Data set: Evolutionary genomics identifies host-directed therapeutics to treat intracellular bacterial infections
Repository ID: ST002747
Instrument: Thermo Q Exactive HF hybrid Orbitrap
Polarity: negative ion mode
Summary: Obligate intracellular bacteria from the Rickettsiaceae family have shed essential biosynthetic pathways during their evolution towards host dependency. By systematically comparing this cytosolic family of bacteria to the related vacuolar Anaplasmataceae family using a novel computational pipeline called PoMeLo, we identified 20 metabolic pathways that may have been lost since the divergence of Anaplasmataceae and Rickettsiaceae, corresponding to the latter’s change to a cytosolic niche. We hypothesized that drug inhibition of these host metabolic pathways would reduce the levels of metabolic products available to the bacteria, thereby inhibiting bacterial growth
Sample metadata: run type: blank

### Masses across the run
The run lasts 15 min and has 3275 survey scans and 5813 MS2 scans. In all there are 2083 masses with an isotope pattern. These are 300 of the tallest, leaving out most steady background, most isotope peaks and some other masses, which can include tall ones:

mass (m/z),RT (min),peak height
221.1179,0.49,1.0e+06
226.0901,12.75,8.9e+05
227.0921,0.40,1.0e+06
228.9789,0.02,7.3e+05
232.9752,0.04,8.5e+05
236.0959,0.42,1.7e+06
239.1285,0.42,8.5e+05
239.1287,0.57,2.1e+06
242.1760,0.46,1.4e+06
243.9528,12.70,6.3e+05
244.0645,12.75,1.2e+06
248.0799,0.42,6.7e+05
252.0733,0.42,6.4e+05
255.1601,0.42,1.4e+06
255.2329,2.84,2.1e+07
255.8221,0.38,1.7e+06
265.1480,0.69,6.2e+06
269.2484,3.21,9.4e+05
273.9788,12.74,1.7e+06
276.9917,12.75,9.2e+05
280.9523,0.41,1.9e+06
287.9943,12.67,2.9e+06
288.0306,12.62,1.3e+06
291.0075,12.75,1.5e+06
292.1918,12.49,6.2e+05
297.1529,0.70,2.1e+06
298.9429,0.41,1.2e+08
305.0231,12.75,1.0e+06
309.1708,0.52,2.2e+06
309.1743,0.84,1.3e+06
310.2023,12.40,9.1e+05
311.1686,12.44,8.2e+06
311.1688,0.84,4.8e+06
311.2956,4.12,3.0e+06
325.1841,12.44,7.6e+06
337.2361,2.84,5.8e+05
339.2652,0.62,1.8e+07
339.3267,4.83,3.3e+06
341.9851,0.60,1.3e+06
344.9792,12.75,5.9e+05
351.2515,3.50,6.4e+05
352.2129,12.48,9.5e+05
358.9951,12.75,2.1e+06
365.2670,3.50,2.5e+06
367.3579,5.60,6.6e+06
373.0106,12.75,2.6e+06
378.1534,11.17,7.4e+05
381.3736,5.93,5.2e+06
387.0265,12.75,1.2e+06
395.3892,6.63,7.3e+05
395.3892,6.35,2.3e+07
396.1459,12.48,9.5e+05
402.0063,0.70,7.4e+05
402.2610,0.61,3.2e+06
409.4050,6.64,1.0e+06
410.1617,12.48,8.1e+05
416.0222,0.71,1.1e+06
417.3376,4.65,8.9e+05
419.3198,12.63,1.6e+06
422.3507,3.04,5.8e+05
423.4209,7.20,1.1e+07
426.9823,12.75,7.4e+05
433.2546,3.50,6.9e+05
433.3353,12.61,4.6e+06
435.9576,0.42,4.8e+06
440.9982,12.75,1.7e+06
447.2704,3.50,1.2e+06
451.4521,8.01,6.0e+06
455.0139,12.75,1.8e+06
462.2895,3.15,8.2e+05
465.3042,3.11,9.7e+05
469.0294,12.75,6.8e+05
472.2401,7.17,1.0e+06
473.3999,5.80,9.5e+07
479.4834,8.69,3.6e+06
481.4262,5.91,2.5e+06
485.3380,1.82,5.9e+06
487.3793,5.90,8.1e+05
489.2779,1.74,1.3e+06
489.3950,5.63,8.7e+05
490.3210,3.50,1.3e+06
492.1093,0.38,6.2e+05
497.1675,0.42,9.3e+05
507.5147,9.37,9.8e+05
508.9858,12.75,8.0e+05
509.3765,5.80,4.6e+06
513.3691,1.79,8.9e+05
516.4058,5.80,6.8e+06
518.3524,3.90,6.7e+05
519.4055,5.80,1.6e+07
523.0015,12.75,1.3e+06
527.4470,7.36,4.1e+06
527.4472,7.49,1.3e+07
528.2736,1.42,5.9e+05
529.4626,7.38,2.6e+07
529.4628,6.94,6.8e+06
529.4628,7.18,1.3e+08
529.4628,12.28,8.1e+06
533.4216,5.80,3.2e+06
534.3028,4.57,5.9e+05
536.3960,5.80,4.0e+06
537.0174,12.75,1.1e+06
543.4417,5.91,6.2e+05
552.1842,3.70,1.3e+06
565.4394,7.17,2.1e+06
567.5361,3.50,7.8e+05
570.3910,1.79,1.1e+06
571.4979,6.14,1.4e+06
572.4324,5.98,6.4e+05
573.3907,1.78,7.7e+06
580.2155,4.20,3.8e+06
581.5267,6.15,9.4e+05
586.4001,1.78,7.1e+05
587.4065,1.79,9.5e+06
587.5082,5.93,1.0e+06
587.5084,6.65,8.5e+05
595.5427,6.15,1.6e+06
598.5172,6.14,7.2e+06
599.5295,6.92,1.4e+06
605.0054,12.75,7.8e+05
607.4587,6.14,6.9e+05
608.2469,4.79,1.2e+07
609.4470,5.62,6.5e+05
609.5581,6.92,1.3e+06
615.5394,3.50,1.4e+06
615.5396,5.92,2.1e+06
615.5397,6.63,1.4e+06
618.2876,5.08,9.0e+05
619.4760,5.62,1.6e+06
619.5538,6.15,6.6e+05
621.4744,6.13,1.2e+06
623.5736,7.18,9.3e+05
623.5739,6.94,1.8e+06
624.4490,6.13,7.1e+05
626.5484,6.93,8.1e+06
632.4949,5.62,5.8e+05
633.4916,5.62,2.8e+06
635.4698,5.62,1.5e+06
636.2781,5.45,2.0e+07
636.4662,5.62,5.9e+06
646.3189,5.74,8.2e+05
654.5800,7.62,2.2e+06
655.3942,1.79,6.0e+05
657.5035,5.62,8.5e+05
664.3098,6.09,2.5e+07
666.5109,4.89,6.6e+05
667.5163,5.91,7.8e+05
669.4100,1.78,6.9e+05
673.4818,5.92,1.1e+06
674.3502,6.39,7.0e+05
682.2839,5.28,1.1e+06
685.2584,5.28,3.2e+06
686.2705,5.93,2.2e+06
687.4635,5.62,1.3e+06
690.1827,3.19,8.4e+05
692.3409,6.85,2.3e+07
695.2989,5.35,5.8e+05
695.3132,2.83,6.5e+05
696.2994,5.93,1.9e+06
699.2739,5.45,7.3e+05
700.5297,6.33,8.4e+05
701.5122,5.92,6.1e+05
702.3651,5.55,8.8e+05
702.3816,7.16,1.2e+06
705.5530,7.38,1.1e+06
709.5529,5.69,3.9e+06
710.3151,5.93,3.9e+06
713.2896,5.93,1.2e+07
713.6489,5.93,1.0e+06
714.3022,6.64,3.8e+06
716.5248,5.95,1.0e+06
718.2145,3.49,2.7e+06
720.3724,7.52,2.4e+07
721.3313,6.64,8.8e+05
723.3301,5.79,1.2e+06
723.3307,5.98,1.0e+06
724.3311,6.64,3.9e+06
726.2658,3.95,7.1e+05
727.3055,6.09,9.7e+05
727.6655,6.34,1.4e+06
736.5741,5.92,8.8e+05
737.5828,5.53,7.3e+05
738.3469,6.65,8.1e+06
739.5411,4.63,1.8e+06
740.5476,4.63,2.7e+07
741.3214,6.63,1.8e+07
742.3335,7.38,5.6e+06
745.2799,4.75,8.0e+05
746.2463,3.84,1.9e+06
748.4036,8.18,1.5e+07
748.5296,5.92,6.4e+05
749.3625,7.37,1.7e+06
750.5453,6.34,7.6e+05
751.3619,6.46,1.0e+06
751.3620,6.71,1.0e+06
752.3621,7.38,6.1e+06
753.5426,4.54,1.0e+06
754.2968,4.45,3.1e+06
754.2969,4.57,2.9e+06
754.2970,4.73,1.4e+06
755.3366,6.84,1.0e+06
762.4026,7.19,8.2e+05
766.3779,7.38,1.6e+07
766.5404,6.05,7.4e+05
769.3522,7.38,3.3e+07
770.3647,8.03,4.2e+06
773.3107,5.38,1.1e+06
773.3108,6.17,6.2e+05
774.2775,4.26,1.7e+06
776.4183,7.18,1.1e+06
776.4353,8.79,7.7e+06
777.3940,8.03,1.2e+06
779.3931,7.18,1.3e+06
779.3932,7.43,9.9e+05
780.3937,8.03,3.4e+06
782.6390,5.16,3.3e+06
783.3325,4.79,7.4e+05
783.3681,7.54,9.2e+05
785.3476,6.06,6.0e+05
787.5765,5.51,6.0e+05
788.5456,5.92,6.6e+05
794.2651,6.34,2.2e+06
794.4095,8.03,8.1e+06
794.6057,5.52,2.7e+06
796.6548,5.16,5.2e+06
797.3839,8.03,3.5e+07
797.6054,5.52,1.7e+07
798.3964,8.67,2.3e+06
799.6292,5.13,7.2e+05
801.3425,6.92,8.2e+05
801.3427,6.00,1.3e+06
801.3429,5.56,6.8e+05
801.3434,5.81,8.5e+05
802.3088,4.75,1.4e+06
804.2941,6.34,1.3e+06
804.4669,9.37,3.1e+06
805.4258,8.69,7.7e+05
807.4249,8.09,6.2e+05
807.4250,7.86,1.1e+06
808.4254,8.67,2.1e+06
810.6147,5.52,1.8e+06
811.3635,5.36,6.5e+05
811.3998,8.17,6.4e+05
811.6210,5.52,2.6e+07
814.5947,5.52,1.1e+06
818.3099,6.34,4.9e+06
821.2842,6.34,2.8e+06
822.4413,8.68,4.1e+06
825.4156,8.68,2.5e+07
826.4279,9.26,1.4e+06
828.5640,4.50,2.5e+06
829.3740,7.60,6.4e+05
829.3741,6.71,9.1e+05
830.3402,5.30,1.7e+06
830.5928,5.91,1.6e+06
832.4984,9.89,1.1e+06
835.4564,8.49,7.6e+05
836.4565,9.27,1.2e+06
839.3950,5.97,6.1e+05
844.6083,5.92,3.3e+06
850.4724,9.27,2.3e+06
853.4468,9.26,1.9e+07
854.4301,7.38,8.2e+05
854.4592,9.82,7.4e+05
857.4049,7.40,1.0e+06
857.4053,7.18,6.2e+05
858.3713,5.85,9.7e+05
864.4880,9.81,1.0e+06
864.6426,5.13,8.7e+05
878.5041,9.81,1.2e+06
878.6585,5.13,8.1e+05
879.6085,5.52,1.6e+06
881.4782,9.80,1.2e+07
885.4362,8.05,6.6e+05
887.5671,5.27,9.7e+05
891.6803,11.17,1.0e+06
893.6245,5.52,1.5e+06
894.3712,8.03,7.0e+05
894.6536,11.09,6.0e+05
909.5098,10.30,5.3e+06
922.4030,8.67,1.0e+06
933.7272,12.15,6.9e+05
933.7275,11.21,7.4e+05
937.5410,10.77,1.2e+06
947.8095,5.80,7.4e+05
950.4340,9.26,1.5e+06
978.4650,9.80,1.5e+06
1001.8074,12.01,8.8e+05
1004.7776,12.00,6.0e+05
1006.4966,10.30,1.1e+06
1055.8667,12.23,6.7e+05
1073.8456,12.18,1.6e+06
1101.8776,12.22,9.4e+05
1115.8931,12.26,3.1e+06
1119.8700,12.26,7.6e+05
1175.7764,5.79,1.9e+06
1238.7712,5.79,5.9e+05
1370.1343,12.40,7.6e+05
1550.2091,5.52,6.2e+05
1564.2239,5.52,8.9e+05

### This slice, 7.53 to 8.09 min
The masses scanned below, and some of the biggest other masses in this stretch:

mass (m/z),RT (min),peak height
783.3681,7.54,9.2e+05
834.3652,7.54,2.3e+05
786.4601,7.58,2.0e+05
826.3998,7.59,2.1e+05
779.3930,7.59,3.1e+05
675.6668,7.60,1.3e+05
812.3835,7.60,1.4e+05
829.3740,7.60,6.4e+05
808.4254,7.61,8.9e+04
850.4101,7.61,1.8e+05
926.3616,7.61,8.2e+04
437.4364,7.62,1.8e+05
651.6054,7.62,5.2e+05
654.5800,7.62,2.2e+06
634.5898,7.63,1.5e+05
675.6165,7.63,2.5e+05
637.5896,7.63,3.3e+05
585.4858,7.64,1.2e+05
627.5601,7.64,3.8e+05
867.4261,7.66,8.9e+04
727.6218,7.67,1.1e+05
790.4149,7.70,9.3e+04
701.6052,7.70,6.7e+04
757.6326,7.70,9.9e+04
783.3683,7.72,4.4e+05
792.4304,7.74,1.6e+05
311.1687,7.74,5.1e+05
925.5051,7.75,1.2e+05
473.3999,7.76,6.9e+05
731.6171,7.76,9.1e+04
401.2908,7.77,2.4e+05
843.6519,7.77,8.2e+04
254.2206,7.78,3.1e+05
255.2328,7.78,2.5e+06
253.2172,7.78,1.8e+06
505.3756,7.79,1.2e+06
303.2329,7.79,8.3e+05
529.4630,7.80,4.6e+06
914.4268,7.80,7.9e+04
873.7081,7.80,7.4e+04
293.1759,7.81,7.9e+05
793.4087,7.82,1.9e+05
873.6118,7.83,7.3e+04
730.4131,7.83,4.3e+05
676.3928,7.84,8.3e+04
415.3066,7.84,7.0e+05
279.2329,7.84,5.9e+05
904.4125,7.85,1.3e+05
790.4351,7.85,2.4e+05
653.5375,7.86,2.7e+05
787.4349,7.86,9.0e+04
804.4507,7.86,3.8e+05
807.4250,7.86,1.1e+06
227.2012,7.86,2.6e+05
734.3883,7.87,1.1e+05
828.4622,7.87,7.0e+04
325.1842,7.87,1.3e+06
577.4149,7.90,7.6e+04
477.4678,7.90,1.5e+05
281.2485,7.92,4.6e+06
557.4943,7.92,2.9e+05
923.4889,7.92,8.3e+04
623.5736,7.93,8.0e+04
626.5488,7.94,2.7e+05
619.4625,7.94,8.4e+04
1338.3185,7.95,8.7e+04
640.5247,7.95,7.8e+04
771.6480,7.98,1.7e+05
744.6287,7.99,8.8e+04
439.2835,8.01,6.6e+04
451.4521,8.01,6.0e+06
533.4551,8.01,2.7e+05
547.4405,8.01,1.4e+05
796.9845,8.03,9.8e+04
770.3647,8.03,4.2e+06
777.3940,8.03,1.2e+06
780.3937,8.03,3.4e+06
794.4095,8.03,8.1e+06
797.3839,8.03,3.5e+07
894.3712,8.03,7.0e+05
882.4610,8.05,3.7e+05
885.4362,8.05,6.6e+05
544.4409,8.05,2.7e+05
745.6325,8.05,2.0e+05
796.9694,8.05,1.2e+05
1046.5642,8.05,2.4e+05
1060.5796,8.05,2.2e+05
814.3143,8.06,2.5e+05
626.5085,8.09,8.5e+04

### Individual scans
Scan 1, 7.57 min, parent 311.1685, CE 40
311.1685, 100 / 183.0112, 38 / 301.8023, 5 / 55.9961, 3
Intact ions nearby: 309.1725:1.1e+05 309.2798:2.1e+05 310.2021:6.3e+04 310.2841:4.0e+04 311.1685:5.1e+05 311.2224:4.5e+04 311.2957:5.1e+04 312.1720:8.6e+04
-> Ion C17H27O3S-, likely [M-H]- of C17H28O3S; structure open. Class: Benzene and substituted derivatives.
Structure candidates for C17H28O3S [M-H]-, most likely first: 26% 4-undecan-3-ylbenzenesulfonic acid, CCCCCCCCC(CC)c1ccc(S(=O)(=O)O)cc1 | 13% C11-LAS, CCCCCCC(CCCC)c1ccc(S(=O)(=O)O)cc1 | 3% 4-undecylbenzenesulfonic acid, CCCCCCCCCCCc1ccc(S(=O)(=O)O)cc1 | 58% not listed
Fragment ions: 311.1685 C17H27O3S- (precursor) | 183.0112 C8H7O3S-

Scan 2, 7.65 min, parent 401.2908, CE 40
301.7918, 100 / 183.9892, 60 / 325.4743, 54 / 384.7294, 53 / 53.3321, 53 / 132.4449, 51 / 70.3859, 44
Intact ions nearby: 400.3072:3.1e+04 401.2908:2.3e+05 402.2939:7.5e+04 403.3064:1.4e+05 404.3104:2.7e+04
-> Best ion formula, uncertain: C22H41O6-. A better scan would help confirm this. Much of the strong signal is not assigned to this ion.

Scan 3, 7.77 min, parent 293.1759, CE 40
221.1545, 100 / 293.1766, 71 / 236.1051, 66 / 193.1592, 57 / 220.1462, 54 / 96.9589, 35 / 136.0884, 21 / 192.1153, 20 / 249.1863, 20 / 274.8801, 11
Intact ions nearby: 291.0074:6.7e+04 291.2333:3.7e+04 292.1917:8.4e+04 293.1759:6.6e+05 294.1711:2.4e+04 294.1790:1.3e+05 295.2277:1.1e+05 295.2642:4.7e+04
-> The ion is best explained as C17H25O4-.
Fragment ions: 293.1766 C17H25O4- (precursor) | 249.1863 C16H25O2- loss of CO2 | 236.1051 C13H16O4-• | 221.1545 C14H21O2- loss of C3H4O2 | 220.1462 C14H20O2-• | 193.1592 C13H21O- | 192.1153 C12H16O2-• | 136.0884 C9H12O-•

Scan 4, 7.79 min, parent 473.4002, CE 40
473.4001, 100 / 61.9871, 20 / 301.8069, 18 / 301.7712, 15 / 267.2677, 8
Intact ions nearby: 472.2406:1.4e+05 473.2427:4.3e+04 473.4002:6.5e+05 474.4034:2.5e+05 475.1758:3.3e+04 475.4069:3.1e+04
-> Best ion formula, uncertain: C31H53O3-. A better scan would help confirm this.

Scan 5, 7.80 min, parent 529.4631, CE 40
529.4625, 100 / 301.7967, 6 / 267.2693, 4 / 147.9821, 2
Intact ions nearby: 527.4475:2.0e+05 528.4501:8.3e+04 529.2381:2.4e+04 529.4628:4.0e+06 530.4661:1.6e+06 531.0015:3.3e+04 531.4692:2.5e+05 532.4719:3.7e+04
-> Best ion formula, uncertain: C35H61O3-. A better scan would help confirm this.

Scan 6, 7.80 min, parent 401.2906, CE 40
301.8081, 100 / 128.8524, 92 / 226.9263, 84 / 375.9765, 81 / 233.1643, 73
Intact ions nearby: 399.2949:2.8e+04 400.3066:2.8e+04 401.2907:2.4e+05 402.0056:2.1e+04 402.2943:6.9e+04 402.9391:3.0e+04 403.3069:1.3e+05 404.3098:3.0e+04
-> Best ion formula, uncertain: C22H41O6-. A better scan would help confirm this. Much of the strong signal is not assigned to this ion.

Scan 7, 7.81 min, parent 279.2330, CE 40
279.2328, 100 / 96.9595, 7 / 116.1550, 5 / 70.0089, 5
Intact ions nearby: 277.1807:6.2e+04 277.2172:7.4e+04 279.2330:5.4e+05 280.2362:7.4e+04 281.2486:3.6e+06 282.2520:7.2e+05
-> Best ion formula, uncertain: C18H31O2-.

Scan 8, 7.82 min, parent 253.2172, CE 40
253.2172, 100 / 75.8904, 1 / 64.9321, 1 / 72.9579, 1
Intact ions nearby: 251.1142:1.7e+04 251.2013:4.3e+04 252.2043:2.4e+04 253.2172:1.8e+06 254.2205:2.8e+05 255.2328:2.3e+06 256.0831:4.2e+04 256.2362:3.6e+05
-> Best ion formula, uncertain: C16H29O2-.

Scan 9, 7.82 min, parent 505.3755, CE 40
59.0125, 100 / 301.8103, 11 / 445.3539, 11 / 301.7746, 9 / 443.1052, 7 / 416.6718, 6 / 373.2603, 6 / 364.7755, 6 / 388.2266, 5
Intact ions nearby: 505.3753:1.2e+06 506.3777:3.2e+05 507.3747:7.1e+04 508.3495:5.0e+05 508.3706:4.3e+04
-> Best ion formula, uncertain: C27H53O8-. A better scan would help confirm this.

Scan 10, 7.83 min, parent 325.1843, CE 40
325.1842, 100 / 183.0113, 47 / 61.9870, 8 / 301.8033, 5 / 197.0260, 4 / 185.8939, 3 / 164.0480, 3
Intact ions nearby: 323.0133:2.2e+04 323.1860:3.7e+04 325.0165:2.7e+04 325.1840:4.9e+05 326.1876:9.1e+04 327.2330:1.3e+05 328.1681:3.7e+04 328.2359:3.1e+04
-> Composition C18H29O3S-; not identified further.
Fragment ions: 325.1842 C18H29O3S- (precursor) | 183.0113 C8H7O3S-

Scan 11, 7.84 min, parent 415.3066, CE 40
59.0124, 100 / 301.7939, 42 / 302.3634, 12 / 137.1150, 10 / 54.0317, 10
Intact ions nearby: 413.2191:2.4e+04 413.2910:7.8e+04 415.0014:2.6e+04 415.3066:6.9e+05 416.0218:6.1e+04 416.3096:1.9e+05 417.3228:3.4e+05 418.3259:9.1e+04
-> Best ion formula, uncertain: C23H43O6-.

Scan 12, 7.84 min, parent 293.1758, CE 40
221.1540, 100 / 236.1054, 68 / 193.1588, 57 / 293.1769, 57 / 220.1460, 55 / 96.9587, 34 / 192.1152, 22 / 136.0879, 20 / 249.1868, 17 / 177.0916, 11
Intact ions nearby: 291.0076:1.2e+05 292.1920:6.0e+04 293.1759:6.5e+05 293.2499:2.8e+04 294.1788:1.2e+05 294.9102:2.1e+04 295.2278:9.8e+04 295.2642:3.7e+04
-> Mass differences fit CO2 to 249.1868. Formula: undetermined. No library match.

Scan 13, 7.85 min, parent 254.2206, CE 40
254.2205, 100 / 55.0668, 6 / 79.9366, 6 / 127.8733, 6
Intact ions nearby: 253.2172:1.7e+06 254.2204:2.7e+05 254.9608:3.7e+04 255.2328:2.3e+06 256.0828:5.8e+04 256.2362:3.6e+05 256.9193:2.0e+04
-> Best ion formula, uncertain: C16H29O2-. The selected precursor is its M+1 isotope peak.

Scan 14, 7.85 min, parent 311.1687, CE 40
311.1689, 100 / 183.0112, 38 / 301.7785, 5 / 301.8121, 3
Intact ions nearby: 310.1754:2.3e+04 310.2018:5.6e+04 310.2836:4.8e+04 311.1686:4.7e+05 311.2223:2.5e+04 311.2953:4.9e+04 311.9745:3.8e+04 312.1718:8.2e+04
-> Ion C17H27O3S-, likely [M-H]- of C17H28O3S; structure open. A better scan would help confirm this.
Structure candidates for C17H28O3S [M-H]-, most likely first: 13% C11-LAS, CCCCCCC(CCCC)c1ccc(S(=O)(=O)O)cc1 | 7% 4-undecan-3-ylbenzenesulfonic acid, CCCCCCCCC(CC)c1ccc(S(=O)(=O)O)cc1 | 4% 4-undecylbenzenesulfonic acid, CCCCCCCCCCCc1ccc(S(=O)(=O)O)cc1 | 76% not listed
Fragment ions: 311.1689 C17H27O3S- (precursor) | 183.0112 C8H7O3S-

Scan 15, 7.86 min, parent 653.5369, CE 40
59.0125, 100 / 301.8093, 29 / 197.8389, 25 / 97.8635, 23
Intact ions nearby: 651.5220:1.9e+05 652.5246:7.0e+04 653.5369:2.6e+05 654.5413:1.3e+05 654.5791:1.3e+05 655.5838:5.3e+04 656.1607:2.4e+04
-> Likely inorganic or metal-containing ion.

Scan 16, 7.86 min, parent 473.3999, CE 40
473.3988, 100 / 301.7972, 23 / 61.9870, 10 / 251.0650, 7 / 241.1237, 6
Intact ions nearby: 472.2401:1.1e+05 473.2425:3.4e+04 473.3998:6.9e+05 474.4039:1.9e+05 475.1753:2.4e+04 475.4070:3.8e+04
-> Best ion formula, uncertain: C31H53O3-. A better scan would help confirm this.

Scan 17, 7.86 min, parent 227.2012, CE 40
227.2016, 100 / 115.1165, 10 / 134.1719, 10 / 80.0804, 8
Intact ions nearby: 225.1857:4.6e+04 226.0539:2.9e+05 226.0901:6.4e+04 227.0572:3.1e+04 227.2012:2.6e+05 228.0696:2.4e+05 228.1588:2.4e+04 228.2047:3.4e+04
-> Best ion formula, uncertain: C14H27O2-. Possibly formed in the source.

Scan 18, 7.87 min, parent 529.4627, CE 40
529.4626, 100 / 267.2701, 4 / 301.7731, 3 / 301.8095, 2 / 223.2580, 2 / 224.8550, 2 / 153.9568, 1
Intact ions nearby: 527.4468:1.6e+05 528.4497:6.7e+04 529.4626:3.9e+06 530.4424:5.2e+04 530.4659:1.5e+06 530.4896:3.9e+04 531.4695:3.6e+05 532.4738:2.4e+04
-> Ion C35H61O3-, likely [M-H]- of C35H62O3; structure open.

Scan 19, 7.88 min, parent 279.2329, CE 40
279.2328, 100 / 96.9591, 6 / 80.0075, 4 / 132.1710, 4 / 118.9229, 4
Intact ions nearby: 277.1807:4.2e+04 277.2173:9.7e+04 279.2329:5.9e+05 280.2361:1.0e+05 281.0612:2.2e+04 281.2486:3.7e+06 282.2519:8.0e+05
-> Best ion formula, uncertain: C18H31O2-.

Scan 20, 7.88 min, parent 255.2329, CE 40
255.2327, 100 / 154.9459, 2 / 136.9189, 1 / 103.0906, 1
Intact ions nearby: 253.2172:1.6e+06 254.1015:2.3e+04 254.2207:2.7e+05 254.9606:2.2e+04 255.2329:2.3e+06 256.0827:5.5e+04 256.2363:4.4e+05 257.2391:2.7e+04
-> Best ion formula, uncertain: C16H31O2-.

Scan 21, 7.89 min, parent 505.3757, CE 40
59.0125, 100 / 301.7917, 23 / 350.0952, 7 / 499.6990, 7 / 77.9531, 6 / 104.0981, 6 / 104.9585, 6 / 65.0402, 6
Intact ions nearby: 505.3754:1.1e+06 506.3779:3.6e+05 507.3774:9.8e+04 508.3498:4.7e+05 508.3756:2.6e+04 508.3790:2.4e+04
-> Best ion formula, uncertain: C27H53O8-. A better scan would help confirm this.

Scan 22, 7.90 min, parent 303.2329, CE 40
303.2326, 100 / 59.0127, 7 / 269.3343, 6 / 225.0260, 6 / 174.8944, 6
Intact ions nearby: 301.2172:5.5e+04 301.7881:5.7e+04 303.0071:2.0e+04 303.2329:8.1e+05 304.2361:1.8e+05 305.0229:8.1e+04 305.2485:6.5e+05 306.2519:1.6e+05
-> Best ion formula, uncertain: C20H31O2-. A better scan would help confirm this.

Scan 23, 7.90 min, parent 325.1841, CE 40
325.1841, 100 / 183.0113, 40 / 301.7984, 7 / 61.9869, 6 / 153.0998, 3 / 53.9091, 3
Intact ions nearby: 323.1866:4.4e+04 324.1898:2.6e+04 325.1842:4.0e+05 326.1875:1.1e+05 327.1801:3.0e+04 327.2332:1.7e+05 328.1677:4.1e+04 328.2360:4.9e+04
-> Composition C18H29O3S-; not identified further. Class: Benzene and substituted derivatives.
Fragment ions: 325.1841 C18H29O3S- (precursor) | 183.0113 C8H7O3S-

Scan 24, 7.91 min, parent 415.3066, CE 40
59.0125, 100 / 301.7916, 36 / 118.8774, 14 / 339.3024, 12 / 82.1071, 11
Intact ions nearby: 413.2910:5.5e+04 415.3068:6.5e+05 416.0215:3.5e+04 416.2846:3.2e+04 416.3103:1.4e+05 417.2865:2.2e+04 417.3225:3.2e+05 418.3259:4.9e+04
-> Best ion formula, uncertain: C23H43O6-.

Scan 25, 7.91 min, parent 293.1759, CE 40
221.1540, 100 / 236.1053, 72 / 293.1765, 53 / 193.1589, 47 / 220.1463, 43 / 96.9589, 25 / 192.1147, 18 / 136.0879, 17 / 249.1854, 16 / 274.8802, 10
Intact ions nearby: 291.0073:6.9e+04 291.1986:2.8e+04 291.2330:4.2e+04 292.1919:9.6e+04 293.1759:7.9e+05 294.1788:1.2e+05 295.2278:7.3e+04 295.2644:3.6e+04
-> Mass differences fit CO2 to 249.1854. Formula: undetermined. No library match.

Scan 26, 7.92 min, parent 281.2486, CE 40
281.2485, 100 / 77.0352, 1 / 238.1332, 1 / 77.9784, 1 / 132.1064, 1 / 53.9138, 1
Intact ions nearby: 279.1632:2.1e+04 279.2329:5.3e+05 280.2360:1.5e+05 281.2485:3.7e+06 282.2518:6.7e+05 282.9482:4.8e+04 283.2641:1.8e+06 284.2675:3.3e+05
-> Best ion formula, uncertain: C18H33O2-.

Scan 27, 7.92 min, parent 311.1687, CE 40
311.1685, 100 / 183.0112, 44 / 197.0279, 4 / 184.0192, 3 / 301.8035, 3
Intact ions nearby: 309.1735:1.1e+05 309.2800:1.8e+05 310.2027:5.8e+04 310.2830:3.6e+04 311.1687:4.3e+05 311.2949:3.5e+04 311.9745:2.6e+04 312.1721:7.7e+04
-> Ion C17H27O3S-, likely [M-H]- of C17H28O3S; structure open. Class: Benzene and substituted derivatives. A better scan would help confirm this.
Structure candidates for C17H28O3S [M-H]-, most likely first: 12% 4-undecan-3-ylbenzenesulfonic acid, CCCCCCCCC(CC)c1ccc(S(=O)(=O)O)cc1 | 10% 4-undecan-6-ylbenzenesulfonic acid, CCCCCC(CCCCC)c1ccc(S(=O)(=O)O)cc1 | 6% C11-LAS, CCCCCCC(CCCC)c1ccc(S(=O)(=O)O)cc1 | 6% 4-undecan-2-ylbenzenesulfonic acid, CCCCCCCCCC(C)c1ccc(S(=O)(=O)O)cc1 | 66% not listed
Fragment ions: 311.1685 C17H27O3S- (precursor) | 197.0279 C9H9O3S- | 183.0112 C8H7O3S-

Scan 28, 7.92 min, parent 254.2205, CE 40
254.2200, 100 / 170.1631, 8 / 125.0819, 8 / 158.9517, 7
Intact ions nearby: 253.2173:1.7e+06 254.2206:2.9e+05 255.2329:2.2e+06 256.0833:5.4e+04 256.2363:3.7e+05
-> Best ion formula, uncertain: C16H29O2-. The selected precursor is its M+1 isotope peak.

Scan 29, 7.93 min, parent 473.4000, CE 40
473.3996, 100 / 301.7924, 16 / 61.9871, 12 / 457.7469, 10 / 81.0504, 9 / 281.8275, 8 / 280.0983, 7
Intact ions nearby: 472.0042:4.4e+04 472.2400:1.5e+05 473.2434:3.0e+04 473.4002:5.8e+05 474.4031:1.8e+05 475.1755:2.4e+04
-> Best ion formula, uncertain: C31H53O3-. A better scan would help confirm this.

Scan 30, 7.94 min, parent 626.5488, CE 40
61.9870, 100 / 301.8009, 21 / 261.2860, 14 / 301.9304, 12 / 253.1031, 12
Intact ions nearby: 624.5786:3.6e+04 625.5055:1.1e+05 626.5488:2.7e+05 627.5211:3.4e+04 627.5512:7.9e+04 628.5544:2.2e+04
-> Likely inorganic or metal-containing ion.

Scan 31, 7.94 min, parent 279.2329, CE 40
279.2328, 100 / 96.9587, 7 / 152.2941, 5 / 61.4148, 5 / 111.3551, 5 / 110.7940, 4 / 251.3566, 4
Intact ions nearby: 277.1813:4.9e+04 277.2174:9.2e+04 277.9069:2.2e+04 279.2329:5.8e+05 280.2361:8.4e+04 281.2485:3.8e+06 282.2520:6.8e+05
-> Composition C18H31O2-; not identified further. Possibly formed in the source.

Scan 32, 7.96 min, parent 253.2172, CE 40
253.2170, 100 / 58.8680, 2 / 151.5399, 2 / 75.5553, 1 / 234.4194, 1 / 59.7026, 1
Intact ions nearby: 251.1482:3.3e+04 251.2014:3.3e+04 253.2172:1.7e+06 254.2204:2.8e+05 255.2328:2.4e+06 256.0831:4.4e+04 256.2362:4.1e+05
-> Best ion formula, uncertain: C16H29O2-. A better scan would help confirm this.

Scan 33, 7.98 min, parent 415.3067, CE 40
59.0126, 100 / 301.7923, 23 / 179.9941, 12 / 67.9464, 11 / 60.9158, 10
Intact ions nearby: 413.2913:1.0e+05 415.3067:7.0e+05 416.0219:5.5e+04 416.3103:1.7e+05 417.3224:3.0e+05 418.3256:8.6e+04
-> Best ion formula, uncertain: C23H43O6-.

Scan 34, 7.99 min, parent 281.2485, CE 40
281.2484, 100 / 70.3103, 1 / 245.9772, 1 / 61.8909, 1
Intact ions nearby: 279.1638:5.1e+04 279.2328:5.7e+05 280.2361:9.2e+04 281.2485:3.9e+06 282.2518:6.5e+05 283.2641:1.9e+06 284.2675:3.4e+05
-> Best ion formula, uncertain: C18H33O2-. A better scan would help confirm this.

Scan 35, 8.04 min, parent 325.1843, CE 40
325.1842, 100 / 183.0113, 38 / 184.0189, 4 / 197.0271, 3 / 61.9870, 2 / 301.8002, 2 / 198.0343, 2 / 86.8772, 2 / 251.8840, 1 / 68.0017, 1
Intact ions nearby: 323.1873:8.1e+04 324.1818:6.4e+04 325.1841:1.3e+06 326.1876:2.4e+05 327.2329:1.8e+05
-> Ion C18H29O3S-, likely [M-H]- of C18H30O3S; structure open. Class: Benzene and substituted derivatives. A better scan would help confirm this.
Structure candidates for C18H30O3S [M-H]-, most likely first: 16% 4-dodecan-3-ylbenzenesulfonic acid, CCCCCCCCCC(CC)c1ccc(S(=O)(=O)O)cc1 | 11% 4-dodecan-6-ylbenzenesulfonic acid, CCCCCCC(CCCCC)c1ccc(S(=O)(=O)O)cc1 | 6% 4-dodecan-2-ylbenzenesulfonic acid, CCCCCCCCCCC(C)c1ccc(S(=O)(=O)O)cc1 | 5% Dodecylbenzenesulfonic acid, CCCCCCCCCCCCc1ccc(S(=O)(=O)O)cc1 | 62% not listed
Fragment ions: 325.1842 C18H29O3S- (precursor) | 197.0271 C9H9O3S- | 183.0113 C8H7O3S-

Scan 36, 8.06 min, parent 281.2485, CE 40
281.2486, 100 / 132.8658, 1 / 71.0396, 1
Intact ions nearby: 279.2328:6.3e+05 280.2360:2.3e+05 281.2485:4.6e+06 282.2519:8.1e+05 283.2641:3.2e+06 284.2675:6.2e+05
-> Best ion formula, uncertain: C18H33O2-. A better scan would help confirm this.

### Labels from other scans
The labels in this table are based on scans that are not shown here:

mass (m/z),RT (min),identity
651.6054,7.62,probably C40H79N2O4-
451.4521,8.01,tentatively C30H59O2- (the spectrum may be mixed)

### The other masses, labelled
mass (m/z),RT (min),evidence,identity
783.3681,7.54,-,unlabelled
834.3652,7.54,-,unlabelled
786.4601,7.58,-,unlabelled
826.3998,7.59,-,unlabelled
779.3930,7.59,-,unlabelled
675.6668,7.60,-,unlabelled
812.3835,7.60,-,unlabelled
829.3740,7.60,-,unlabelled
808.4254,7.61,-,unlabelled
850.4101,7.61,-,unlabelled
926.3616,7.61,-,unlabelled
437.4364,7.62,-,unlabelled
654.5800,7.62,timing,probably [M+NO3]- of the molecule that gives 651.6054 (C38H76N2O2)
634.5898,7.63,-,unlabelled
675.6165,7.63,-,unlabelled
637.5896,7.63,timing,probably [M+HCOO]- of the molecule that gives 651.6054 (C38H76N2O2)
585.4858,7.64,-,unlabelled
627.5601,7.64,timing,probably [M+Cl]- of the molecule that gives 651.6054 (C38H76N2O2)
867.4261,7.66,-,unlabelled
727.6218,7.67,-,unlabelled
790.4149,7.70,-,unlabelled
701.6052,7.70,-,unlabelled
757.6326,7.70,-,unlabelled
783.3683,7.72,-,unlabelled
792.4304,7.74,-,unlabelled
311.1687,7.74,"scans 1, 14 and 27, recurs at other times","probably C17H28O3S [M-H]- (perhaps background, or a peak's tail)"
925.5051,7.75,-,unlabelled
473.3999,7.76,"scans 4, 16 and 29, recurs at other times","tentatively C31H53O3- (perhaps background, or a peak's tail)"
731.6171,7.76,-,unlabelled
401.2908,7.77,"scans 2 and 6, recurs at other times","tentatively C22H41O6- (the spectrum may be mixed) (perhaps background, or a peak's tail)"
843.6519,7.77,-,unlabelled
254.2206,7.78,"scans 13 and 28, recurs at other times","perhaps an isotope peak of C16H29O2- (perhaps background, or a peak's tail)"
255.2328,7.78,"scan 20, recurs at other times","tentatively C16H31O2- (perhaps background, or a peak's tail)"
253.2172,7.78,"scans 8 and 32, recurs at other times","tentatively C16H29O2- (perhaps background, or a peak's tail)"
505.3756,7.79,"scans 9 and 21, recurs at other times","tentatively C27H53O8- (perhaps background, or a peak's tail)"
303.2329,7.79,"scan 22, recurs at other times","tentatively C20H31O2- (perhaps background, or a peak's tail)"
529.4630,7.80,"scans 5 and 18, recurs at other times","probably C35H62O3 [M-H]- (perhaps background, or a peak's tail)"
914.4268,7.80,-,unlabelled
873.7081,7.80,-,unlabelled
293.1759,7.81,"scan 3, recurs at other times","C17H25O4- (perhaps background, or a peak's tail)"
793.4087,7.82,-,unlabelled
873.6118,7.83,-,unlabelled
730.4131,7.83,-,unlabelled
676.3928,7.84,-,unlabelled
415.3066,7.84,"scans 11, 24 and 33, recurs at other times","tentatively C23H43O6- (perhaps background, or a peak's tail)"
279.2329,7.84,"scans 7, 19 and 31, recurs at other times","tentatively C18H31O2- (perhaps background, or a peak's tail)"
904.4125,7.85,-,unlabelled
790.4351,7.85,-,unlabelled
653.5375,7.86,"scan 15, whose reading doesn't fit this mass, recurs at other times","unlabelled (perhaps background, or a peak's tail)"
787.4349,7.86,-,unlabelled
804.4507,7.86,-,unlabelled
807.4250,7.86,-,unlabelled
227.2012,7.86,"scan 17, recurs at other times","tentatively C14H27O2- (perhaps background, or a peak's tail)"
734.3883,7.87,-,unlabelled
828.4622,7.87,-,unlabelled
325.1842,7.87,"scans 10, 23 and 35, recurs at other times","probably C18H30O3S [M-H]- (perhaps background, or a peak's tail)"
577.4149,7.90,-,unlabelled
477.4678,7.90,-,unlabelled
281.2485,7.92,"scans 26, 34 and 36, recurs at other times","tentatively C18H33O2- (perhaps background, or a peak's tail)"
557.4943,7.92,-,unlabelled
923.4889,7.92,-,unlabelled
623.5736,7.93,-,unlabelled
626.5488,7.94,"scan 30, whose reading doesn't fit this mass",unlabelled
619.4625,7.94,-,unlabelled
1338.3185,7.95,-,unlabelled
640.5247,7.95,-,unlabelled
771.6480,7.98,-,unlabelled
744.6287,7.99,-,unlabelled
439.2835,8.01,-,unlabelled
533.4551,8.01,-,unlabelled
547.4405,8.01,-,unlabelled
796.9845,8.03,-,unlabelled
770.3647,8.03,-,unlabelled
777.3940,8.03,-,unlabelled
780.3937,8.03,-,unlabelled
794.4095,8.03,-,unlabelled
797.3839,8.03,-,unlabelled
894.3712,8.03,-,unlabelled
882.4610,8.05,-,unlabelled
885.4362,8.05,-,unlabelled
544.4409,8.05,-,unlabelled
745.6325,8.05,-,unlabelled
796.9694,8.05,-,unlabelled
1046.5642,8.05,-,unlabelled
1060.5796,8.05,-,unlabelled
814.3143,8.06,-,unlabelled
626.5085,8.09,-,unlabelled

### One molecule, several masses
- At 7.62 min, 4 masses probably come from one molecule, C38H76N2O2: 651.6054 [M+CH3COO]-, 637.5896 [M+HCOO]-, 627.5601 [M+Cl]- and 654.5800 [M+NO3]-.